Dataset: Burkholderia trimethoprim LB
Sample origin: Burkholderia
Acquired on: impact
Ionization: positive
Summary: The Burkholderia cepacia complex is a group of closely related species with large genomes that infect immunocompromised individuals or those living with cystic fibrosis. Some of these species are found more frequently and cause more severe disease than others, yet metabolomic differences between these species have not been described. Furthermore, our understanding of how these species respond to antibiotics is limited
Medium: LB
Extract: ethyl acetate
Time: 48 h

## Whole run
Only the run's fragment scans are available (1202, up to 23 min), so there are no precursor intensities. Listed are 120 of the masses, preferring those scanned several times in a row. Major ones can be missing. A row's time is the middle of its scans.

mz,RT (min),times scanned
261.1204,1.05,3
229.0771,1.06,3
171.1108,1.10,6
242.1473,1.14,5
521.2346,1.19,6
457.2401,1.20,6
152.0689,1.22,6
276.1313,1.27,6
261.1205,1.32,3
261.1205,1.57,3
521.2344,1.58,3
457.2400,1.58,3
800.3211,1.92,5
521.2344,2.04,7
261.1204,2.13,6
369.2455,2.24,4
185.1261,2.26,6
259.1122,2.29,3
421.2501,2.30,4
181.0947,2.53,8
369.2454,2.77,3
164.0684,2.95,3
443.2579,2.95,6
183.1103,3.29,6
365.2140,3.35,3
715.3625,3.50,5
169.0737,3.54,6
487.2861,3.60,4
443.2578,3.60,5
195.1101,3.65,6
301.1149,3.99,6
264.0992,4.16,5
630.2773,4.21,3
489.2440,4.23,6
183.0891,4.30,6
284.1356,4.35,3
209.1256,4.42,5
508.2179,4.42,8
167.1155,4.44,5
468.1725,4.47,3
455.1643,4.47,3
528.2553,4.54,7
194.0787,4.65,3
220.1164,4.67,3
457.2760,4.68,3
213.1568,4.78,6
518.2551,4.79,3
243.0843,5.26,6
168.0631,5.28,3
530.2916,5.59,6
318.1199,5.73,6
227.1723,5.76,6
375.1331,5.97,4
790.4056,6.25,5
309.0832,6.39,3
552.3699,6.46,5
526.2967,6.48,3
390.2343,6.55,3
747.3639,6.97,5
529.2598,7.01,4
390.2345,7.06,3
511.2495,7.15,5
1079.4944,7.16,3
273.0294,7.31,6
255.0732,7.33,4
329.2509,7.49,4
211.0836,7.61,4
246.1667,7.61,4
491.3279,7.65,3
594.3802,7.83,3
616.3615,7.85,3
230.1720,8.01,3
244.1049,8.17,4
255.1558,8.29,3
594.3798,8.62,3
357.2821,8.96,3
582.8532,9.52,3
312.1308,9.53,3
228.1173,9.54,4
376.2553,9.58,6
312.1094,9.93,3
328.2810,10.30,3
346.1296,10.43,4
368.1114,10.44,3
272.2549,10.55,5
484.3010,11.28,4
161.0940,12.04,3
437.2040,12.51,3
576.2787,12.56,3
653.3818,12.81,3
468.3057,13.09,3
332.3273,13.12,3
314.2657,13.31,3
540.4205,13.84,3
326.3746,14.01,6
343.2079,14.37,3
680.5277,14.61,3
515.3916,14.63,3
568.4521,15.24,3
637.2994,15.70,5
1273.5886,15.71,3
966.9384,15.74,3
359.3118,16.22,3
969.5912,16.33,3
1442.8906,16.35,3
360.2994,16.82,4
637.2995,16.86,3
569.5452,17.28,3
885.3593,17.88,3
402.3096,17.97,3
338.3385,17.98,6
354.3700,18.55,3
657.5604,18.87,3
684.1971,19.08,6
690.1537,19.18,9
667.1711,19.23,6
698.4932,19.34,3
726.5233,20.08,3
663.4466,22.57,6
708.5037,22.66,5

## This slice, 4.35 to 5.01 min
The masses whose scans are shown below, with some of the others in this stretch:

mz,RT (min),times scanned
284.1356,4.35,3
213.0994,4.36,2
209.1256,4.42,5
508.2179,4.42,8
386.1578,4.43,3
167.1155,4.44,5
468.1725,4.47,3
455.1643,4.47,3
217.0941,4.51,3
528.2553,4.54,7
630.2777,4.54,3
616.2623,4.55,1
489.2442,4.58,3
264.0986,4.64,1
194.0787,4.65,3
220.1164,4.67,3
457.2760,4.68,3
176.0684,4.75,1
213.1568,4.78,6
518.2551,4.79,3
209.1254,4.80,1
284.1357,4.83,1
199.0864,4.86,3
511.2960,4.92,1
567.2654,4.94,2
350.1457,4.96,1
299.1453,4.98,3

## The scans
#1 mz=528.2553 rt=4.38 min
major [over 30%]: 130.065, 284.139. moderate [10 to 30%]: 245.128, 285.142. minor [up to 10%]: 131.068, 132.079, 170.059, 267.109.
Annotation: Ion formula C30H34N5O4+; adduct and structure open.
Peak assignments: 130.065: C9H8N+; 132.079: C9H10N+; 170.059: C11H8NO+; 245.128: C14H17N2O2+; 267.109: C11H15N4O4+; 284.139: C16H18N3O2+

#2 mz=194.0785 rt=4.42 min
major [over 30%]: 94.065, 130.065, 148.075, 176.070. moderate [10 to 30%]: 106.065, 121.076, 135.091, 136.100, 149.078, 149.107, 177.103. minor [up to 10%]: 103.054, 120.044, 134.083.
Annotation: Fragments with one fitting formula: 94.065 C6H8N+.

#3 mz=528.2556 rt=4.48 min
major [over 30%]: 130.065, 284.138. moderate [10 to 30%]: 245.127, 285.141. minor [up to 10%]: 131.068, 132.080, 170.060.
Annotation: Ion formula C30H34N5O4+; adduct and structure open. Likely class: Carboxylic acids and derivatives.
Peak assignments: 130.065: C9H8N+; 132.080: C9H10N+; 170.060: C11H8NO+; 245.127: C14H17N2O2+; 284.138: C16H18N3O2+

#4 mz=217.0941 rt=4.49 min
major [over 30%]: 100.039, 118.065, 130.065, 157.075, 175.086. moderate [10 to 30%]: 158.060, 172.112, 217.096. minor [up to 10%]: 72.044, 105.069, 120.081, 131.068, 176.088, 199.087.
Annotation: Likely formula C12H12N2O2 ([M+H]+, ion C12H13N2O2+).
Peak assignments: 72.044: C3H6NO+ (C9H7NO lost); 100.039: C4H6NO2+ (C8H7N lost); 105.069: C8H9+ (C4H4N2O2 lost); 118.065: C8H8N+ (C4H5NO2 lost); 120.081: C8H10N+ (C4H3NO2 lost); 130.065: C9H8N+ (C3H5NO2 lost); 157.075: C10H9N2+ (C2H4O2 lost); 158.060: C10H8NO+ (C2H5NO lost); 175.086: C10H11N2O+ (C2H2O lost); 199.087: C12H11N2O+ (H2O lost); 217.096: C12H13N2O2+ (precursor)
Chance of each structure for C12H12N2O2 [M+H]+: N-Acetyl-beta-oxotryptamine, CC(=O)NCC(=O)c1c[nH]c2ccccc12 (15%); not listed (85%)

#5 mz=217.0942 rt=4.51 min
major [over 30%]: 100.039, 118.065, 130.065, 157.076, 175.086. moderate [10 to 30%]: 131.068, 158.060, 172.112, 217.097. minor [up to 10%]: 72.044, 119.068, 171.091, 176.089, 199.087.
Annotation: Likely formula C12H12N2O2 ([M+H]+, ion C12H13N2O2+).
Peak assignments: 72.044: C3H6NO+ (C9H7NO lost); 100.039: C4H6NO2+ (C8H7N lost); 118.065: C8H8N+ (C4H5NO2 lost); 130.065: C9H8N+ (C3H5NO2 lost); 157.076: C10H9N2+ (C2H4O2 lost); 158.060: C10H8NO+ (C2H5NO lost); 171.091: C11H11N2+ (CH2O2 lost); 175.086: C10H11N2O+ (C2H2O lost); 199.087: C12H11N2O+ (H2O lost); 217.097: C12H13N2O2+ (precursor)
Chance of each structure for C12H12N2O2 [M+H]+: N-Acetyl-beta-oxotryptamine, CC(=O)NCC(=O)c1c[nH]c2ccccc12 (15%); not listed (85%)

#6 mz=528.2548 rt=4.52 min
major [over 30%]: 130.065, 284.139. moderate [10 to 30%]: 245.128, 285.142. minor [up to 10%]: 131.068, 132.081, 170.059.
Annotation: Ion formula C30H34N5O4+; adduct and structure open.
Peak assignments: 130.065: C9H8N+; 132.081: C9H10N+; 170.059: C11H8NO+; 245.128: C14H17N2O2+; 284.139: C16H18N3O2+

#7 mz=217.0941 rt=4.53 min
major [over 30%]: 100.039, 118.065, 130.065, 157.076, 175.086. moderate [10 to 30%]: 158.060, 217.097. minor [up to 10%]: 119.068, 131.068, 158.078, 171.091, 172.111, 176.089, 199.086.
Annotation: Likely formula C12H12N2O2 ([M+H]+, ion C12H13N2O2+).
Peak assignments: 100.039: C4H6NO2+ (C8H7N lost); 118.065: C8H8N+ (C4H5NO2 lost); 130.065: C9H8N+ (C3H5NO2 lost); 157.076: C10H9N2+ (C2H4O2 lost); 158.060: C10H8NO+ (C2H5NO lost); 171.091: C11H11N2+ (CH2O2 lost); 175.086: C10H11N2O+ (C2H2O lost); 199.086: C12H11N2O+ (H2O lost); 217.097: C12H13N2O2+ (precursor)
Chance of each structure for C12H12N2O2 [M+H]+: N-Acetyl-beta-oxotryptamine, CC(=O)NCC(=O)c1c[nH]c2ccccc12 (15%); not listed (85%)

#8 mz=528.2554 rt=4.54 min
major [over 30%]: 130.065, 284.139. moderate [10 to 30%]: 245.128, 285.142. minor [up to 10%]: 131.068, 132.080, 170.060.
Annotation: Ion formula C30H34N5O4+; adduct and structure open.
Peak assignments: 130.065: C9H8N+; 132.080: C9H10N+; 170.060: C11H8NO+; 245.128: C14H17N2O2+; 284.139: C16H18N3O2+

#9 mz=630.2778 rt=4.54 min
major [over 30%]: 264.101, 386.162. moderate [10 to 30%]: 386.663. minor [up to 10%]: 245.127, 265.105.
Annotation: Candidate ion formulas, none certain: C29H44NO14+ 0.14.

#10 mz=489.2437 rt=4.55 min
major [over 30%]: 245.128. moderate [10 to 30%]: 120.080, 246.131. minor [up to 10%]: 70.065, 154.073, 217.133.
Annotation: Ion formula C28H33N4O4+; adduct and structure open. Likely class: Carboxylic acids and derivatives.
Peak assignments: 70.065: C4H8N+; 120.080: C8H10N+; 217.133: C13H17N2O+; 245.128: C14H17N2O2+

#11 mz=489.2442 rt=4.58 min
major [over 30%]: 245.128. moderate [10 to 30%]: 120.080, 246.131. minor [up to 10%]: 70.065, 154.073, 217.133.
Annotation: Ion formula C28H33N4O4+; adduct and structure open. Likely class: Carboxylic acids and derivatives.
Peak assignments: 70.065: C4H8N+; 120.080: C8H10N+; 217.133: C13H17N2O+; 245.128: C14H17N2O2+

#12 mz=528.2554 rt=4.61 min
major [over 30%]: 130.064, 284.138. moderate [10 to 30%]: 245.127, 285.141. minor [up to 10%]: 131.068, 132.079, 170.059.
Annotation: Ion formula C30H34N5O4+; adduct and structure open.
Peak assignments: 130.064: C9H8N+; 132.079: C9H10N+; 170.059: C11H8NO+; 245.127: C14H17N2O2+; 284.138: C16H18N3O2+

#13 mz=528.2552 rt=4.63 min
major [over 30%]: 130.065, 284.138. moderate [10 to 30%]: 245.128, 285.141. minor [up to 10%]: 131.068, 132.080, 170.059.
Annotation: Ion formula C30H34N5O4+; adduct and structure open. Likely class: Carboxylic acids and derivatives.
Peak assignments: 130.065: C9H8N+; 132.080: C9H10N+; 170.059: C11H8NO+; 245.128: C14H17N2O2+; 284.138: C16H18N3O2+

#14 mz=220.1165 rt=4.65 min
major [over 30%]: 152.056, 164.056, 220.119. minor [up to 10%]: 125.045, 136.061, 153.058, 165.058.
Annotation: Likely formula C10H13N5O ([M+H]+, ion C10H14N5O+).
Peak assignments: 125.045: C4H5N4O+ (C6H9N lost); 136.061: C5H6N5+ (C5H8O lost); 152.056: C5H6N5O+ (C5H8 lost); 164.056: C6H6N5O+ (C4H8 lost); 220.119: C10H14N5O+ (precursor)

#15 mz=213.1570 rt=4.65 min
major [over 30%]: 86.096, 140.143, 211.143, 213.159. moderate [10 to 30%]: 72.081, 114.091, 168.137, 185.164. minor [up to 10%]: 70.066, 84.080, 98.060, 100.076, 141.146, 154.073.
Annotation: Ion formula C11H21N2O2+; adduct and structure open.
Peak assignments: 70.066: C4H8N+ (C7H13NO2 lost); 72.081: C4H10N+ (C7H11NO2 lost); 84.080: C5H10N+ (C6H11NO2 lost); 86.096: C5H12N+ (C6H9NO2 lost); 98.060: C5H8NO+ (C6H13NO lost); 100.076: C5H10NO+ (C6H11NO lost); 114.091: C6H12NO+ (C5H9NO lost); 140.143: C9H18N+ (C2H3NO2 lost); 168.137: C10H18NO+ (CH3NO lost); 185.164: C10H21N2O+ (CO lost); 213.159: C11H21N2O2+ (precursor)

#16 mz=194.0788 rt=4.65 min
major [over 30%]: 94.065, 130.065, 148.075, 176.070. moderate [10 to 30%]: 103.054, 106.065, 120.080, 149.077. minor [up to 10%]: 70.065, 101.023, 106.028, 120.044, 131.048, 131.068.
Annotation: [M+H]+ of C10H11NO3; best candidate, uncertain: 4-(2-aminophenyl)-4-oxobutanoic acid, Nc1ccccc1C(=O)CCC(=O)O.
Peak assignments: 70.065: C4H8N+ (C6H4O3 lost); 94.065: C6H8N+ (C4H4O3 lost); 101.023: C4H5O3+ (C6H7N lost); 103.054: C8H7+ (C2H5NO3 lost); 106.028: C6H4NO+ (C4H8O2 lost); 106.065: C7H8N+ (C3H4O3 lost); 120.044: C7H6NO+ (C3H6O2 lost); 120.080: C8H10N+ (C2H2O3 lost); 130.065: C9H8N+ (CH2O2 + H2O lost); 131.048: C9H7O+ (CH5NO2 lost); 148.075: C9H10NO+ (CH2O2 lost); 176.070: C10H10NO2+ (H2O lost)
Chance of each structure for C10H11NO3 [M+H]+: 4-(2-aminophenyl)-4-oxobutanoic acid, Nc1ccccc1C(=O)CCC(=O)O (54%); not listed (46%)

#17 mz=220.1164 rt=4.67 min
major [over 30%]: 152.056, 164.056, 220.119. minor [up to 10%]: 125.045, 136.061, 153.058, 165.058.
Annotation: Likely formula C10H13N5O ([M+H]+, ion C10H14N5O+).
Peak assignments: 125.045: C4H5N4O+ (C6H9N lost); 136.061: C5H6N5+ (C5H8O lost); 152.056: C5H6N5O+ (C5H8 lost); 164.056: C6H6N5O+ (C4H8 lost); 220.119: C10H14N5O+ (precursor)

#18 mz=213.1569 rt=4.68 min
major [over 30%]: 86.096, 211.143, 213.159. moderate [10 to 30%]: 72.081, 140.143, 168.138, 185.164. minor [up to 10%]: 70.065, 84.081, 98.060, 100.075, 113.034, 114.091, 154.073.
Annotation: Ion formula C11H21N2O2+; adduct and structure open. Likely class: Carboxylic acids and derivatives.
Peak assignments: 70.065: C4H8N+ (C7H13NO2 lost); 72.081: C4H10N+ (C7H11NO2 lost); 84.081: C5H10N+ (C6H11NO2 lost); 86.096: C5H12N+ (C6H9NO2 lost); 98.060: C5H8NO+ (C6H13NO lost); 100.075: C5H10NO+ (C6H11NO lost); 113.034: C4H5N2O2+ (C7H16 lost); 114.091: C6H12NO+ (C5H9NO lost); 140.143: C9H18N+ (C2H3NO2 lost); 168.138: C10H18NO+ (CH3NO lost); 185.164: C10H21N2O+ (CO lost); 213.159: C11H21N2O2+ (precursor)

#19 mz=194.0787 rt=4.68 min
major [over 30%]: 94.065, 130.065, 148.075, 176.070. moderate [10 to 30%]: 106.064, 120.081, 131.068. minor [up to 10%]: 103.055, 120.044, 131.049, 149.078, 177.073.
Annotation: [M+H]+ of C10H11NO3; best candidate, uncertain: 4-(2-aminophenyl)-4-oxobutanoic acid, Nc1ccccc1C(=O)CCC(=O)O.
Peak assignments: 94.065: C6H8N+ (C4H4O3 lost); 103.055: C8H7+ (C2H5NO3 lost); 106.064: C7H8N+ (C3H4O3 lost); 120.044: C7H6NO+ (C3H6O2 lost); 120.081: C8H10N+ (C2H2O3 lost); 130.065: C9H8N+ (CH2O2 + H2O lost); 131.049: C9H7O+ (CH5NO2 lost); 148.075: C9H10NO+ (CH2O2 lost); 176.070: C10H10NO2+ (H2O lost)
Chance of each structure for C10H11NO3 [M+H]+: 4-(2-aminophenyl)-4-oxobutanoic acid, Nc1ccccc1C(=O)CCC(=O)O (54%); not listed (46%)

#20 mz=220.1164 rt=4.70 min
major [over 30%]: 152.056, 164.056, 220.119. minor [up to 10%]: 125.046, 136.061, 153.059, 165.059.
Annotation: Likely formula C10H13N5O ([M+H]+, ion C10H14N5O+).
Peak assignments: 125.046: C4H5N4O+ (C6H9N lost); 136.061: C5H6N5+ (C5H8O lost); 152.056: C5H6N5O+ (C5H8 lost); 164.056: C6H6N5O+ (C4H8 lost); 220.119: C10H14N5O+ (precursor)

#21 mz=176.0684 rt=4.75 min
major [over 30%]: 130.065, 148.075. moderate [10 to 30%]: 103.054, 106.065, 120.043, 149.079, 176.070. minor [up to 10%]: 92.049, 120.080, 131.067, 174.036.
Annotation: Fragments with one fitting formula: 106.065 C7H8N+.

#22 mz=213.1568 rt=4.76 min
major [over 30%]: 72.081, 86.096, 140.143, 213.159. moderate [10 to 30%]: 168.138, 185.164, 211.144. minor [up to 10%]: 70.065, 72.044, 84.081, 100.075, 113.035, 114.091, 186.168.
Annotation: Ion formula C11H21N2O2+; adduct and structure open.
Peak assignments: 70.065: C4H8N+ (C7H13NO2 lost); 72.044: C3H6NO+ (C8H15NO lost); 72.081: C4H10N+ (C7H11NO2 lost); 84.081: C5H10N+ (C6H11NO2 lost); 86.096: C5H12N+ (C6H9NO2 lost); 100.075: C5H10NO+ (C6H11NO lost); 113.035: C4H5N2O2+ (C7H16 lost); 114.091: C6H12NO+ (C5H9NO lost); 140.143: C9H18N+ (C2H3NO2 lost); 168.138: C10H18NO+ (CH3NO lost); 185.164: C10H21N2O+ (CO lost); 213.159: C11H21N2O2+ (precursor)

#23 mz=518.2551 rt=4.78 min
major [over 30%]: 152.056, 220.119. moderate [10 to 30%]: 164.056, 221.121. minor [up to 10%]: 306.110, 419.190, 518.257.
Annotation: Tentative composition C23H37N5NaO7+. A better scan would help confirm this.
Peak assignments: 306.110: C14H16N3O5+; 518.257: C23H37N5NaO7+ (precursor)
Chance of each structure for C23H37N5O7 [M+Na]+: CCC(C)C(NC(=O)C1CCCN1C(=O)CNC(=O)C1CCC(=O)N1)C(=O)NC(C(=O)O)C(C)C (in silico) (10%); CC(C)CC(NC(=O)C1CCCN1C(=O)CNC(=O)C1CCC(=O)N1)C(=O)NC(C(=O)O)C(C)C (in silico) (5%); not listed (85%)

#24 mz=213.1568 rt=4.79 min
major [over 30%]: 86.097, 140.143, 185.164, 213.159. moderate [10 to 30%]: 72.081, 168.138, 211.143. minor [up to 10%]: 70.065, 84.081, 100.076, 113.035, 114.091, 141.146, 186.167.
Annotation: Ion formula C11H21N2O2+; adduct and structure open.
Peak assignments: 70.065: C4H8N+ (C7H13NO2 lost); 72.081: C4H10N+ (C7H11NO2 lost); 84.081: C5H10N+ (C6H11NO2 lost); 86.097: C5H12N+ (C6H9NO2 lost); 100.076: C5H10NO+ (C6H11NO lost); 113.035: C4H5N2O2+ (C7H16 lost); 114.091: C6H12NO+ (C5H9NO lost); 140.143: C9H18N+ (C2H3NO2 lost); 168.138: C10H18NO+ (CH3NO lost); 185.164: C10H21N2O+ (CO lost); 213.159: C11H21N2O2+ (precursor)

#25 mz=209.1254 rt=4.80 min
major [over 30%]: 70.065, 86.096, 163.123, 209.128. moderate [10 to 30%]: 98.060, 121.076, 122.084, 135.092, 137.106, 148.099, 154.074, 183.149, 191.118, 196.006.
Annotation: Fragments with one fitting formula: 86.096 C5H12N+, 70.065 C4H8N+. Possible markers: 86.096 (leucine or isoleucine immonium), 70.065 (proline immonium).

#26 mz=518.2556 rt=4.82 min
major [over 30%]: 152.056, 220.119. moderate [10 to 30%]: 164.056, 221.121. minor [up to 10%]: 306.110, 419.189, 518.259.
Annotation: Likely formula C23H37N5O7 ([M+Na]+, ion C23H37N5NaO7+). Likely class: Polypeptides. A better scan would help confirm this.
Peak assignments: 306.110: C14H16N3O5+; 518.259: C23H37N5NaO7+ (precursor)
Chance of each structure for C23H37N5O7 [M+Na]+: CCC(C)C(NC(=O)C1CCCN1C(=O)CNC(=O)C1CCC(=O)N1)C(=O)NC(C(=O)O)C(C)C (in silico) (12%); CC(C)CC(NC(=O)C1CCCN1C(=O)CNC(=O)C1CCC(=O)N1)C(=O)NC(C(=O)O)C(C)C (in silico) (6%); not listed (82%)

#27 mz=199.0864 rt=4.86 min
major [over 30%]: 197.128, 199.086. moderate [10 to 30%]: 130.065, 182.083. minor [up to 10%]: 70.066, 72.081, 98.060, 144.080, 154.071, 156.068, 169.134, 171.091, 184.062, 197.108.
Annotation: Tentative composition C12H11N2O+.

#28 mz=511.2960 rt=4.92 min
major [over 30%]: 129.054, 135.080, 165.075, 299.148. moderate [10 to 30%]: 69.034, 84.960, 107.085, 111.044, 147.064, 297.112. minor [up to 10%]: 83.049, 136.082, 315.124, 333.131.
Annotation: Fragments with one fitting formula: 107.085 C8H11+.

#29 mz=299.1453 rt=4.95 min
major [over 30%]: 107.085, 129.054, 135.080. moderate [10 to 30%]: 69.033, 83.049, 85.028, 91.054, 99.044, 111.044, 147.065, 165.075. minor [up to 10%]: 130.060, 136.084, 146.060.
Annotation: Likely formula C15H22O6 ([M+H]+, ion C15H23O6+).
Peak assignments: 69.033: C4H5O+; 83.049: C5H7O+; 85.028: C4H5O2+; 91.054: C7H7+; 99.044: C5H7O2+; 107.085: C8H11+ (C7H12O6 lost); 111.044: C6H7O2+ (C9H16O4 lost); 129.054: C6H9O3+ (C9H14O3 lost); 135.080: C9H11O+ (C6H12O5 lost); 147.065: C6H11O4+ (C9H12O2 lost); 165.075: C6H13O5+ (C9H10O lost)
Chance of each structure for C15H22O6 [M+H]+: Cc1ccc(C2OCC(O)C(C(O)C(O)CO)O2)cc1C (17%); Cc1ccc(C2OC(CO)C(O)C(C(O)CO)O2)cc1C (8%); Cc1ccc(C2OCC(O)C(C(O)C(O)CO)O2)c(C)c1 (6%); not listed (69%)

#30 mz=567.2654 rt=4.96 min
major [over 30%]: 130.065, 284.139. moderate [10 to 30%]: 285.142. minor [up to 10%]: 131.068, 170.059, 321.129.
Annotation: Ion formula C32H35N6O4+; adduct and structure open. Likely class: Carboxylic acids and derivatives.
Peak assignments: 130.065: C9H8N+; 170.059: C11H8NO+; 284.139: C16H18N3O2+

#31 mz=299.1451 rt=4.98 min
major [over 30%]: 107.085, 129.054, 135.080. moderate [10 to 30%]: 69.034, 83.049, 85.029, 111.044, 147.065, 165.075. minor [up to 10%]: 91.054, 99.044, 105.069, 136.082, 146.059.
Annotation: Likely formula C15H22O6 ([M+H]+, ion C15H23O6+).
Peak assignments: 69.034: C4H5O+; 83.049: C5H7O+; 85.029: C4H5O2+; 91.054: C7H7+; 99.044: C5H7O2+; 105.069: C8H9+ (C7H14O6 lost); 107.085: C8H11+ (C7H12O6 lost); 111.044: C6H7O2+ (C9H16O4 lost); 129.054: C6H9O3+ (C9H14O3 lost); 135.080: C9H11O+ (C6H12O5 lost); 147.065: C6H11O4+ (C9H12O2 lost); 165.075: C6H13O5+ (C9H10O lost)
Chance of each structure for C15H22O6 [M+H]+: Cc1ccc(C2OCC(O)C(C(O)C(O)CO)O2)cc1C (17%); Cc1ccc(C2OC(CO)C(O)C(C(O)CO)O2)cc1C (8%); Cc1ccc(C2OCC(O)C(C(O)C(O)CO)O2)c(C)c1 (6%); not listed (69%)

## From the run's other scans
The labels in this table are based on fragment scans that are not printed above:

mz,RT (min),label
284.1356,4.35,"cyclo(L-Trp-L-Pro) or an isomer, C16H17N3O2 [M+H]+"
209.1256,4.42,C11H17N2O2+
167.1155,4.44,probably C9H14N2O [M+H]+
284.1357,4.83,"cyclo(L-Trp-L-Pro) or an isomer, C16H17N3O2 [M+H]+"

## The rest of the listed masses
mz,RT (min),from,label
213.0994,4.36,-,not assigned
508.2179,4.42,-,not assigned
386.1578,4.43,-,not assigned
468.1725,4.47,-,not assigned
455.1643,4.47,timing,probably [2M+Na]+ of the molecule that gives 217.0941 (C12H12N2O2)
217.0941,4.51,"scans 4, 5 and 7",probably C12H12N2O2 [M+H]+
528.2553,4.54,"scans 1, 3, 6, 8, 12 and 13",C30H34N5O4+
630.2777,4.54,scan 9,not assigned
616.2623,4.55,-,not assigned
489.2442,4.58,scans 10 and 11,C28H33N4O4+
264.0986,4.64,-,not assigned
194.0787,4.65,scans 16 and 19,"tentatively 4-(2-aminophenyl)-4-oxobutanoic acid, C10H11NO3 [M+H]+"
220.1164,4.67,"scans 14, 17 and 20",probably C10H13N5O [M+H]+
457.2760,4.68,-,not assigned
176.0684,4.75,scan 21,not assigned
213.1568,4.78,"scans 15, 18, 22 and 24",C11H21N2O2+
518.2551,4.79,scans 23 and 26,probably C23H37N5O7 [M+Na]+
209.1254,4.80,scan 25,not assigned
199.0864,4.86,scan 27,tentatively C12H11N2O+
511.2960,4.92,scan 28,not assigned
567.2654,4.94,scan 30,C32H35N6O4+
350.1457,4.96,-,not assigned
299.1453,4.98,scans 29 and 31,probably C15H22O6 [M+H]+

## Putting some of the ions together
- At 4.51 min, 2 masses probably come from one molecule, C12H12N2O2: 217.0941 [M+H]+ and 455.1643 [2M+Na]+.